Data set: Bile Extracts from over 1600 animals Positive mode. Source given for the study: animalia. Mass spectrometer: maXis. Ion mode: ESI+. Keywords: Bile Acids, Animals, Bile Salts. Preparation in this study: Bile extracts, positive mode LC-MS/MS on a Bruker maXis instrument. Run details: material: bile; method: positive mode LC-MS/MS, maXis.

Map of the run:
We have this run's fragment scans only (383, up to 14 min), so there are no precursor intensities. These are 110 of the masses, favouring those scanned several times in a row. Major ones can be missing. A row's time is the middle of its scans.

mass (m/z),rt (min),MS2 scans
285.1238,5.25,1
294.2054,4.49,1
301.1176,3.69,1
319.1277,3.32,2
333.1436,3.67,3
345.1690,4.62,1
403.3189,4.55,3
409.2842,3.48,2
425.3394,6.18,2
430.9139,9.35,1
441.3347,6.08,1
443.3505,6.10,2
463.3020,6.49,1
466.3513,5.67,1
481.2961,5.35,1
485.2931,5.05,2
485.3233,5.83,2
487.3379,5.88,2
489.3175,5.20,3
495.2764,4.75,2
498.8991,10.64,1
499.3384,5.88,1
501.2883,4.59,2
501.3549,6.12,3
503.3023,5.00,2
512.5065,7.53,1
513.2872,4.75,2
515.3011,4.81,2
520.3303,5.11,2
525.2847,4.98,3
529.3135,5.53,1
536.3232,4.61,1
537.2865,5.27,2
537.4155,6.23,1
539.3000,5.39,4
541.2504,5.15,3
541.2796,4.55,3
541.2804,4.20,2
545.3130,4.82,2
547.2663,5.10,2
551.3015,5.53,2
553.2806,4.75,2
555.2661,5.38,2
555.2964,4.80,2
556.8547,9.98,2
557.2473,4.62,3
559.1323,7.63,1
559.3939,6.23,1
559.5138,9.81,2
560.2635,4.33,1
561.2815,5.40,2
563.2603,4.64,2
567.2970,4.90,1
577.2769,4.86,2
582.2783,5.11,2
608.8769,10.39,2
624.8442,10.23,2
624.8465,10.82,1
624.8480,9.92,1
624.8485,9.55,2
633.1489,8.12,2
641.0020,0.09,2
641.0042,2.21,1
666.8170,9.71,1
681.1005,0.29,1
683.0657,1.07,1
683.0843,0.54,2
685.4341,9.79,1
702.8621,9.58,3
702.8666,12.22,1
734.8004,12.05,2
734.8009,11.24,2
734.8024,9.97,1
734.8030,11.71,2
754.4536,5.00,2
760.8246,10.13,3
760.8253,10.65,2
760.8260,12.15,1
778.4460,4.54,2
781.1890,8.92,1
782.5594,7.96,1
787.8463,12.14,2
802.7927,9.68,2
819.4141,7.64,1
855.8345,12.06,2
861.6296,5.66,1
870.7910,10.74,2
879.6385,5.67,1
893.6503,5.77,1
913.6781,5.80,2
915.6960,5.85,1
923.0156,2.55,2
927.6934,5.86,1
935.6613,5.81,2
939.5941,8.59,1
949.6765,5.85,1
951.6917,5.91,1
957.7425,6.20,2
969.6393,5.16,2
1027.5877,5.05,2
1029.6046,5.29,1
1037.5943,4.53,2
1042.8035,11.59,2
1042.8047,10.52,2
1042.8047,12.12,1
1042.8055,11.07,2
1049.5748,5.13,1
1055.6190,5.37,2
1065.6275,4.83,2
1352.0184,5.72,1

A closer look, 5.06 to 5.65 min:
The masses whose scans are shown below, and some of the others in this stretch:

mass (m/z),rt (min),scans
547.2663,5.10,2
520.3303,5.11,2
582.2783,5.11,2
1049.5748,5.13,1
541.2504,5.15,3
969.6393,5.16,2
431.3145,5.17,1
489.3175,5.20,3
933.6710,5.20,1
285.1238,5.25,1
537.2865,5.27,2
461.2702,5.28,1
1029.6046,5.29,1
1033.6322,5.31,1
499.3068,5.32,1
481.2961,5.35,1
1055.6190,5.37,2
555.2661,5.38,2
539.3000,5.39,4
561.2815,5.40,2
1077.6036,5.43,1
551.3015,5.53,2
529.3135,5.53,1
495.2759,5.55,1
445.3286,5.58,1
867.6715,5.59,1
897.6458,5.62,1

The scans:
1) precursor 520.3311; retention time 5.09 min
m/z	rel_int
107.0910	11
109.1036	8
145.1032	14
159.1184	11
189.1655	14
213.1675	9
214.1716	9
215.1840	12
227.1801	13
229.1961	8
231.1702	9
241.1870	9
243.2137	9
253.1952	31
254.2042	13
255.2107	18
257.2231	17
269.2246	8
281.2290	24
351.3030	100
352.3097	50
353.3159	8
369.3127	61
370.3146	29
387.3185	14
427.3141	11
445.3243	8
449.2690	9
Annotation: Ion formula probably C26H50NO7S+.

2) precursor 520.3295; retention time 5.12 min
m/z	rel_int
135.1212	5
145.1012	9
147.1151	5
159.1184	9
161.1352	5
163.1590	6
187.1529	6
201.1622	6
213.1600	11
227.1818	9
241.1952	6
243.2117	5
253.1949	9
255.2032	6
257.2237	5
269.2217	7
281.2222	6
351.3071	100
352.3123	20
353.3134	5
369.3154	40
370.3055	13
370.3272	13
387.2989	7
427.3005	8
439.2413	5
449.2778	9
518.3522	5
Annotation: Ion formula probably C26H50NO7S+. Estimated probability 0.61. Likely class: Steroids and steroid derivatives.
Structure candidates for C26H46O7S [M+NH4]+, most likely first:
  CCC1C(O)C2C3CCC(C(C)CCCOS(=O)(=O)O)C3(C)CC(O)C2C2(C)CCC(O)CC12: 40%
  other: 60%
Peaks:
  m/z 145.1012 C11H13+
  m/z 147.1151 C11H15+
  m/z 159.1184 C9H19S+
  m/z 161.1352 C9H21S+
  m/z 187.1529 C11H23S+
  m/z 201.1622 C15H21+
  m/z 227.1818 C14H27S+
  m/z 241.1952 C18H25+
  m/z 253.1949 C19H25+
  m/z 257.2237 C19H29+
  m/z 351.3071 C23H43S+
  m/z 369.3154 C23H45OS+

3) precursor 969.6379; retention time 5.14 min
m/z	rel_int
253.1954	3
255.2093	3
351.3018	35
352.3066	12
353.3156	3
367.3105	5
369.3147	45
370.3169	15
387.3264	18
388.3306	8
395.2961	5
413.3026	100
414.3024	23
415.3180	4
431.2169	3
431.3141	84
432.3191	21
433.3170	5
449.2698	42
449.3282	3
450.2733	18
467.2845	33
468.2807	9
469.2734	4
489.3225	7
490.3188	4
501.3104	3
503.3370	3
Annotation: Ion formula probably C60H89O10+. Another ion of the same compound would help confirm this. Estimated probability 0.76.
Peaks:
  m/z 351.3018 C26H39+
  m/z 369.3147 C26H41O+
  m/z 387.3264 C26H43O2+
  m/z 413.3026 C27H41O3+
  m/z 415.3180 C27H43O3+
  m/z 431.3141 C27H43O4+
  m/z 467.2845 C22H43O10+
  m/z 489.3225 C29H45O6+

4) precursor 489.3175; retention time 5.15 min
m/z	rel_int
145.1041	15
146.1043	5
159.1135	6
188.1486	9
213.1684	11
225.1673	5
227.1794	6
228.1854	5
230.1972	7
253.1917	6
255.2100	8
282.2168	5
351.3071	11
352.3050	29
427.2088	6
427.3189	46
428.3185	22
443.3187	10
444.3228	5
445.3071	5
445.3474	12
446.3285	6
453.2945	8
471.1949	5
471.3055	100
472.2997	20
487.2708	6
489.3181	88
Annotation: Ion C27H46NaO6+, likely [M+Na]+ of C27H46O6; structure open. Estimated probability 0.92. Likely class: Steroids and steroid derivatives. This scan alone may not settle the call.
Structure candidates for C27H46O6 [M+Na]+, most likely first:
  CC(CCC(O)C(C)C(=O)O)C1CCC2C3C(O)CC4CC(O)CCC4(C)C3CC(O)C12C: 7%
  CC(CCCC(C)(O)C(=O)O)C1CCC2C3C(O)CC4CC(O)CCC4(C)C3CC(O)C12C: 5%
  other: 88%
Peaks:
  m/z 227.1794 C17H23+
  m/z 351.3071 C26H39+
  m/z 427.3189 C26H44NaO3+ (loss of CH2O3)
  m/z 471.3055 C27H44NaO5+ (loss of H2O)
  m/z 489.3181 C27H46NaO6+ (precursor)

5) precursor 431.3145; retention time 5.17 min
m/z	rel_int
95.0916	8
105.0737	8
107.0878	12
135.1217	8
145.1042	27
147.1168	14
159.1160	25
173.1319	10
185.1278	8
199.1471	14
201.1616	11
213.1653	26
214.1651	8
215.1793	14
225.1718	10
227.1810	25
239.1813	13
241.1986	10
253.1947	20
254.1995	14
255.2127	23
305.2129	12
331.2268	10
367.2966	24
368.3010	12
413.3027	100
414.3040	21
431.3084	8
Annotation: Composition C27H43O4+; not identified further. Estimated probability 1.00. Likely class: Steroids and steroid derivatives.
Peaks:
  m/z 147.1168 C11H15+
  m/z 159.1160 C12H15+
  m/z 173.1319 C13H17+
  m/z 199.1471 C15H19+
  m/z 201.1616 C15H21+
  m/z 213.1653 C16H21+
  m/z 215.1793 C16H23+
  m/z 227.1810 C17H23+
  m/z 239.1813 C18H23+
  m/z 253.1947 C19H25+
  m/z 255.2127 C19H27+
  m/z 305.2129 C19H29O3+
  m/z 331.2268 C21H31O3+
  m/z 367.2966 C26H39O+ (loss of CH2O2 + H2O)
  m/z 413.3027 C27H41O3+ (loss of H2O)

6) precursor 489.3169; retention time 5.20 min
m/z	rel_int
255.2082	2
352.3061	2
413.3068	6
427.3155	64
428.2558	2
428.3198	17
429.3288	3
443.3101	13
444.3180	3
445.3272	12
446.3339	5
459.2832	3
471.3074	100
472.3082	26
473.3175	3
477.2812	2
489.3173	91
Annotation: Ion C27H46NaO6+, likely [M+Na]+ of C27H46O6; structure open. Estimated probability 0.99. Likely class: Steroids and steroid derivatives.
Structure candidates for C27H46O6 [M+Na]+, most likely first:
  CC(CCC(O)C(C)C(=O)O)C1CCC2C3C(O)CC4CC(O)CCC4(C)C3CC(O)C12C: 7%
  CC(CCCC(C)(O)C(=O)O)C1CCC2C3C(O)CC4CC(O)CCC4(C)C3CC(O)C12C: 5%
  other: 88%
Peaks:
  m/z 413.3068 C27H41O3+
  m/z 427.3155 C26H44NaO3+ (loss of CH2O3)
  m/z 443.3101 C26H44NaO4+ (loss of CH2O2)
  m/z 445.3272 C26H46NaO4+ (loss of CO2)
  m/z 471.3074 C27H44NaO5+ (loss of H2O)
  m/z 489.3173 C27H46NaO6+ (precursor)

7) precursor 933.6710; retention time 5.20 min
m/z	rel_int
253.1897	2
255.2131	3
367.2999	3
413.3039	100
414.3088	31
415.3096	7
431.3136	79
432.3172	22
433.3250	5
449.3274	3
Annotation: Composition C54H93O12+; not identified further. Estimated probability 0.99. Likely class: Steroids and steroid derivatives.
Peaks:
  m/z 413.3039 C27H41O3+
  m/z 431.3136 C27H43O4+

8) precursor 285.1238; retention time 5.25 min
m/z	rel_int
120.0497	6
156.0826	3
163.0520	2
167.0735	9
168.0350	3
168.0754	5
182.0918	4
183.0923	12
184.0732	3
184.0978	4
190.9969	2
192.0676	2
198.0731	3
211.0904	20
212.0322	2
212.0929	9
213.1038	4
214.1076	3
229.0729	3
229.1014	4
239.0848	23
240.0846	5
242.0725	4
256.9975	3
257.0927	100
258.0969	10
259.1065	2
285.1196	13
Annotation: Ion formula probably C16H17N2O3+. Estimated probability 0.52.
Peaks:
  m/z 183.0923 C12H11N2+
  m/z 257.0927 C14H13N2O3+ (loss of C2H4)
  m/z 285.1196 C16H17N2O3+ (precursor)

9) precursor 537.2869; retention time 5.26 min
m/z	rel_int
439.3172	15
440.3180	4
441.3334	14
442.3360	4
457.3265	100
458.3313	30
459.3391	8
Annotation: Ion C27H46NaO7S+, likely [M+Na]+ of C27H46O7S; structure open. Estimated probability 0.99. Likely class: Steroids and steroid derivatives.
Peaks:
  m/z 439.3172 C27H44NaO3+ (loss of H2O4S)
  m/z 441.3334 C27H46NaO3+ (loss of O4S)
  m/z 457.3265 C27H46NaO4+ (loss of SO3)

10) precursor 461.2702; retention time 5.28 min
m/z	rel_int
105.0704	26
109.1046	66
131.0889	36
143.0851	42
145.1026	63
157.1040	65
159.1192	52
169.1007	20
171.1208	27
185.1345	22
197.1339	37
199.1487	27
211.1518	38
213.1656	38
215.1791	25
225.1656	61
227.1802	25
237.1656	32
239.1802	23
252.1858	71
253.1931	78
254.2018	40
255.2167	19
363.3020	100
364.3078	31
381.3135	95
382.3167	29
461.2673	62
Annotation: Mass differences fit SO3 to 381.3135. Fragments with one fitting formula: 105.0704 C8H9+. Formula: undetermined. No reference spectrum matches.

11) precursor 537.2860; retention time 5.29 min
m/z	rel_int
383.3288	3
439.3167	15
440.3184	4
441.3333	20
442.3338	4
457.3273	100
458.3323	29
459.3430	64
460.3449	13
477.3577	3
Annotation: Ion C27H46NaO7S+, likely [M+Na]+ of C27H46O7S; structure open. Estimated probability 0.81. Likely class: Steroids and steroid derivatives.
Peaks:
  m/z 439.3167 C27H44NaO3+ (loss of H2O4S)
  m/z 441.3333 C27H46NaO3+ (loss of O4S)
  m/z 457.3273 C27H46NaO4+ (loss of SO3)

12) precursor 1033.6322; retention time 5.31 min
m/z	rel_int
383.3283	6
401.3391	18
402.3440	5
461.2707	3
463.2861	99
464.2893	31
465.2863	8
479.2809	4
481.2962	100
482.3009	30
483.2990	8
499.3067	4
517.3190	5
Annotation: Ion formula probably C54H97O14S2+. Estimated probability 0.83. Likely class: Steroids and steroid derivatives.
Peaks:
  m/z 383.3283 C27H43O+
  m/z 401.3391 C27H45O2+

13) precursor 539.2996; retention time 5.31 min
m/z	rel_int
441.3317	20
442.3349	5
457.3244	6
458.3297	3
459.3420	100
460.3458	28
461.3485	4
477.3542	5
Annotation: Ion C27H48NaO7S+, likely [M+Na]+ of C27H48O7S; structure open. Estimated probability 0.87.
Peaks:
  m/z 441.3317 C27H46NaO3+ (loss of H2O4S)
  m/z 457.3244 C27H46NaO4+ (loss of H2O3S)
  m/z 459.3420 C27H48NaO4+ (loss of SO3)

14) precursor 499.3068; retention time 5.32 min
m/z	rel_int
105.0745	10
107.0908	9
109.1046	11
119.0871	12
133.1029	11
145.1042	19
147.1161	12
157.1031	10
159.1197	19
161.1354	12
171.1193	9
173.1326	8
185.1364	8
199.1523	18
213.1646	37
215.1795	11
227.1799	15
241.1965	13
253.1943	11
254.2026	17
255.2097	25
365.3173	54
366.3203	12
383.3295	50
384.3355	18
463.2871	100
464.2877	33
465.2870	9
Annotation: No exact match. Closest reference: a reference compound, CC(CCCC(C)(O)COS(=O)(=O)O)C1CCC2C3C(O)CC4CC(O)CCC4(C)C3CC(O)C12C ([M+H-H2O]+ 515.3037), shifted by -15.9949 (-O). Ion formula C27H47O6S+. Treat the relationship as a lead only.
Peaks:
  m/z 105.0745 C5H13S+
  m/z 119.0871 C6H15S+
  m/z 133.1029 C7H17S+
  m/z 145.1042 C8H17S+
  m/z 147.1161 C11H15+
  m/z 157.1031 C9H17S+
  m/z 159.1197 C9H19S+
  m/z 161.1354 C9H21S+
  m/z 171.1193 C10H19S+
  m/z 173.1326 C13H17+
  m/z 185.1364 C11H21S+
  m/z 199.1523 C12H23S+
  m/z 213.1646 C16H21+
  m/z 215.1795 C16H23+
  m/z 227.1799 C17H23+
  m/z 253.1943 C19H25+
  m/z 255.2097 C19H27+
  m/z 463.2871 C27H43O4S+ (loss of 2 H2O)

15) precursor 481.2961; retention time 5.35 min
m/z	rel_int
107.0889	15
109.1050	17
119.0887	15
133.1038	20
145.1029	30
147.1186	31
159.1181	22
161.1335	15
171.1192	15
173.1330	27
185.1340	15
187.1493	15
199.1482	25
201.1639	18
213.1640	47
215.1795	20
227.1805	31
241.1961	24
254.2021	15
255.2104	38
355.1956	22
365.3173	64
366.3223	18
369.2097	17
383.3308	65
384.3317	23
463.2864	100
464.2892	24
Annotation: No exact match. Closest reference: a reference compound, CC(CCCC(C)(O)COS(=O)(=O)O)C1CCC2C3C(O)CC4CC(O)CCC4(C)C3CC(O)C12C ([M+H-2H2O]+ 497.2931), shifted by -15.9949 (-O). Ion formula C27H45O5S+. Treat the relationship as a lead only.
Peaks:
  m/z 119.0887 C6H15S+
  m/z 133.1038 C7H17S+
  m/z 145.1029 C8H17S+
  m/z 147.1186 C8H19S+
  m/z 159.1181 C12H15+
  m/z 161.1335 C12H17+
  m/z 171.1192 C10H19S+
  m/z 173.1330 C13H17+
  m/z 187.1493 C14H19+
  m/z 199.1482 C15H19+
  m/z 201.1639 C15H21+
  m/z 213.1640 C16H21+
  m/z 215.1795 C16H23+
  m/z 255.2104 C19H27+
  m/z 383.3308 C27H43O+ (loss of H2O4S)
  m/z 463.2864 C27H43O4S+ (loss of H2O)

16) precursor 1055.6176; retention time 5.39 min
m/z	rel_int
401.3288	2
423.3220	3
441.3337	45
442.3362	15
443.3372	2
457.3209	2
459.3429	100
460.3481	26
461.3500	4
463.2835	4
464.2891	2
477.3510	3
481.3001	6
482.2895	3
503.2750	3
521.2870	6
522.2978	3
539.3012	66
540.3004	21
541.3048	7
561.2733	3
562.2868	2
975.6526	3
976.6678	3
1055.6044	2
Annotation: Elutes with scan 13, and the two masses fit one molecule, C27H48O7S, as [M+Na]+ there and [2M+Na]+ here. So this ion is probably C54H96NaO14S2+.

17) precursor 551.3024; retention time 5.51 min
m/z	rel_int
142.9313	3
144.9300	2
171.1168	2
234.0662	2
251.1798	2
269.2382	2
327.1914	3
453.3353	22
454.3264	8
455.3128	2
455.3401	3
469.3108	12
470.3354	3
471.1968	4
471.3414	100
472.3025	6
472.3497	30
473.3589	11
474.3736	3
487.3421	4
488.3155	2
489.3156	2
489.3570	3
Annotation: Ion C28H48NaO7S+, likely [M+Na]+ of C28H48O7S; structure open. Estimated probability 0.96. Likely class: Steroids and steroid derivatives.
Peaks:
  m/z 453.3353 C28H46NaO3+ (loss of H2O4S)
  m/z 471.3414 C28H48NaO4+ (loss of SO3)

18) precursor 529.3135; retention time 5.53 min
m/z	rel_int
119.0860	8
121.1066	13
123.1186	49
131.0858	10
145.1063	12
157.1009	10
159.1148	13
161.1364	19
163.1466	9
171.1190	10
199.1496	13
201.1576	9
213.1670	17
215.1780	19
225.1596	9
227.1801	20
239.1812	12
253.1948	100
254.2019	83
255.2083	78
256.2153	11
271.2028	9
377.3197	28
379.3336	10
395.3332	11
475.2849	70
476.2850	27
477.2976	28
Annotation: Ion formula probably C28H49O7S+. Estimated probability 0.70. Likely class: Steroids and steroid derivatives.
Peaks:
  m/z 119.0860 C9H11+
  m/z 131.0858 C10H11+
  m/z 157.1009 C12H13+
  m/z 161.1364 C9H21S+
  m/z 163.1466 C12H19+
  m/z 171.1190 C10H19S+
  m/z 213.1670 C13H25S+
  m/z 215.1780 C16H23+
  m/z 227.1801 C17H23+
  m/z 253.1948 C19H25+
  m/z 255.2083 C19H27+
  m/z 271.2028 C19H27O+
  m/z 377.3197 C25H45S+
  m/z 395.3332 C25H47OS+
  m/z 475.2849 C28H43O4S+ (loss of 3 H2O)

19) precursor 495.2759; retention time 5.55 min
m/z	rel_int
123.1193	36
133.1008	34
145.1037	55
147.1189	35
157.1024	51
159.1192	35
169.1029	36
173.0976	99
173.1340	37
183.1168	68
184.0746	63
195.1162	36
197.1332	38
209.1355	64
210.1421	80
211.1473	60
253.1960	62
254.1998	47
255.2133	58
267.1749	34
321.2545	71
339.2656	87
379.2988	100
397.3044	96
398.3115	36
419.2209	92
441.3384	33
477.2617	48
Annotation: Formula: undetermined. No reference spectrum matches.

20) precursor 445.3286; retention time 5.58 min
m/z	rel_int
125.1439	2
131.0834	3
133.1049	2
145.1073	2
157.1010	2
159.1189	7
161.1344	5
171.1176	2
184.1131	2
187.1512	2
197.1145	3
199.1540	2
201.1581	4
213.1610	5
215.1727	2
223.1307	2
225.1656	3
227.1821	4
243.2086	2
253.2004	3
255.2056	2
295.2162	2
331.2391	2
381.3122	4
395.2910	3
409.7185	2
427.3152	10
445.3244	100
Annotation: Mass differences fit CH2O2 + H2O to 381.3122. Fragments with one fitting formula: 157.1010 C12H13+. Formula: undetermined. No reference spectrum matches.

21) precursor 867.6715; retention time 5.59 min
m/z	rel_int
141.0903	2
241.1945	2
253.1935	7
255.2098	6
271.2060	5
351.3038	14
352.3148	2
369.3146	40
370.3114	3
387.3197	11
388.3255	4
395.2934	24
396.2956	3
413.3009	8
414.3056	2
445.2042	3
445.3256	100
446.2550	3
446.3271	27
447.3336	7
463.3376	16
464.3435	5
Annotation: Ion C52H92NaO8+, likely [2M+Na]+ of C26H46O4; structure open. Another ion of the same compound would help confirm this. Estimated probability 0.72.
Peaks:
  m/z 271.2060 C19H27O+
  m/z 387.3197 C24H44NaO2+
  m/z 445.3256 C26H46NaO4+
  m/z 447.3336 C24H47O7+

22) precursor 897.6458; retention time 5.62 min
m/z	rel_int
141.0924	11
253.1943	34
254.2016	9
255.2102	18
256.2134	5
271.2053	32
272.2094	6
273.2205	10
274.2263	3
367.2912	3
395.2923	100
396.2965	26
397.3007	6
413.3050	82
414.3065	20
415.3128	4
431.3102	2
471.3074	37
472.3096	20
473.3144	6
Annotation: Ion formula probably C54H89O10+. Estimated probability 0.61. Likely class: Steroids and steroid derivatives.
Structure candidates for C27H44O5 [2M+H]+, most likely first:
  CC1CCC(C(C)C2CCC3C4C(O)CC5CC(O)CCC5(C)C4CC(O)C23C)OC1=O: 8%
  CC(=CCCC(C)C1CCC2C3C(O)CC4CC(O)CCC4(C)C3CC(O)C12C)C(=O)O: 7%
  other: 85%
Peaks:
  m/z 253.1943 C19H25+
  m/z 255.2102 C19H27+
  m/z 271.2053 C19H27O+
  m/z 273.2205 C19H29O+
  m/z 395.2923 C27H39O2+
  m/z 413.3050 C27H41O3+

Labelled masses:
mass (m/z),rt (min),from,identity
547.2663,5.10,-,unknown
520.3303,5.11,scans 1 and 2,tentatively C26H50NO7S+
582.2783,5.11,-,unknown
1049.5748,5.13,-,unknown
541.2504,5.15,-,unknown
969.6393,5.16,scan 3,tentatively C60H89O10+
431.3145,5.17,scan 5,C27H43O4+
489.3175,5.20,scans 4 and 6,probably C27H46O6 [M+Na]+
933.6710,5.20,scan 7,C54H93O12+
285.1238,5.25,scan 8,tentatively C16H17N2O3+
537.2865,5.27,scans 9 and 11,probably C27H46O7S [M+Na]+
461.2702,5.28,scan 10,unknown
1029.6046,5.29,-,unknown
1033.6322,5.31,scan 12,tentatively C54H97O14S2+
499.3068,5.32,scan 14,C27H47O6S+
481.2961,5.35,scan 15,C27H45O5S+
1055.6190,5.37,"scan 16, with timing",probably [2M+Na]+ of the molecule that gives 539.3000 (C27H48O7S)
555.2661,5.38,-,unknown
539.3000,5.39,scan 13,probably C27H48O7S [M+Na]+
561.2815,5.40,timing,probably [M+2Na-H]+ of the molecule that gives 539.3000 (C27H48O7S)
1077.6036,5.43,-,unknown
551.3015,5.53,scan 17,probably C28H48O7S [M+Na]+
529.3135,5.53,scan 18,tentatively C28H49O7S+
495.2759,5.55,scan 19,unknown
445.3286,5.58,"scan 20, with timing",probably [M+Na]+ of the molecule that gives 867.6715 (C26H46O4)
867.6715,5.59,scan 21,probably C26H46O4 [2M+Na]+
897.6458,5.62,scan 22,tentatively C54H89O10+

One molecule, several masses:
- At 5.39 min, 3 masses probably come from one molecule, C27H48O7S: 539.3000 [M+Na]+, 561.2815 [M+2Na-H]+ and 1055.6190 [2M+Na]+.
- At 5.59 min, 2 masses probably come from one molecule, C26H46O4: 867.6715 [2M+Na]+ and 445.3286 [M+Na]+.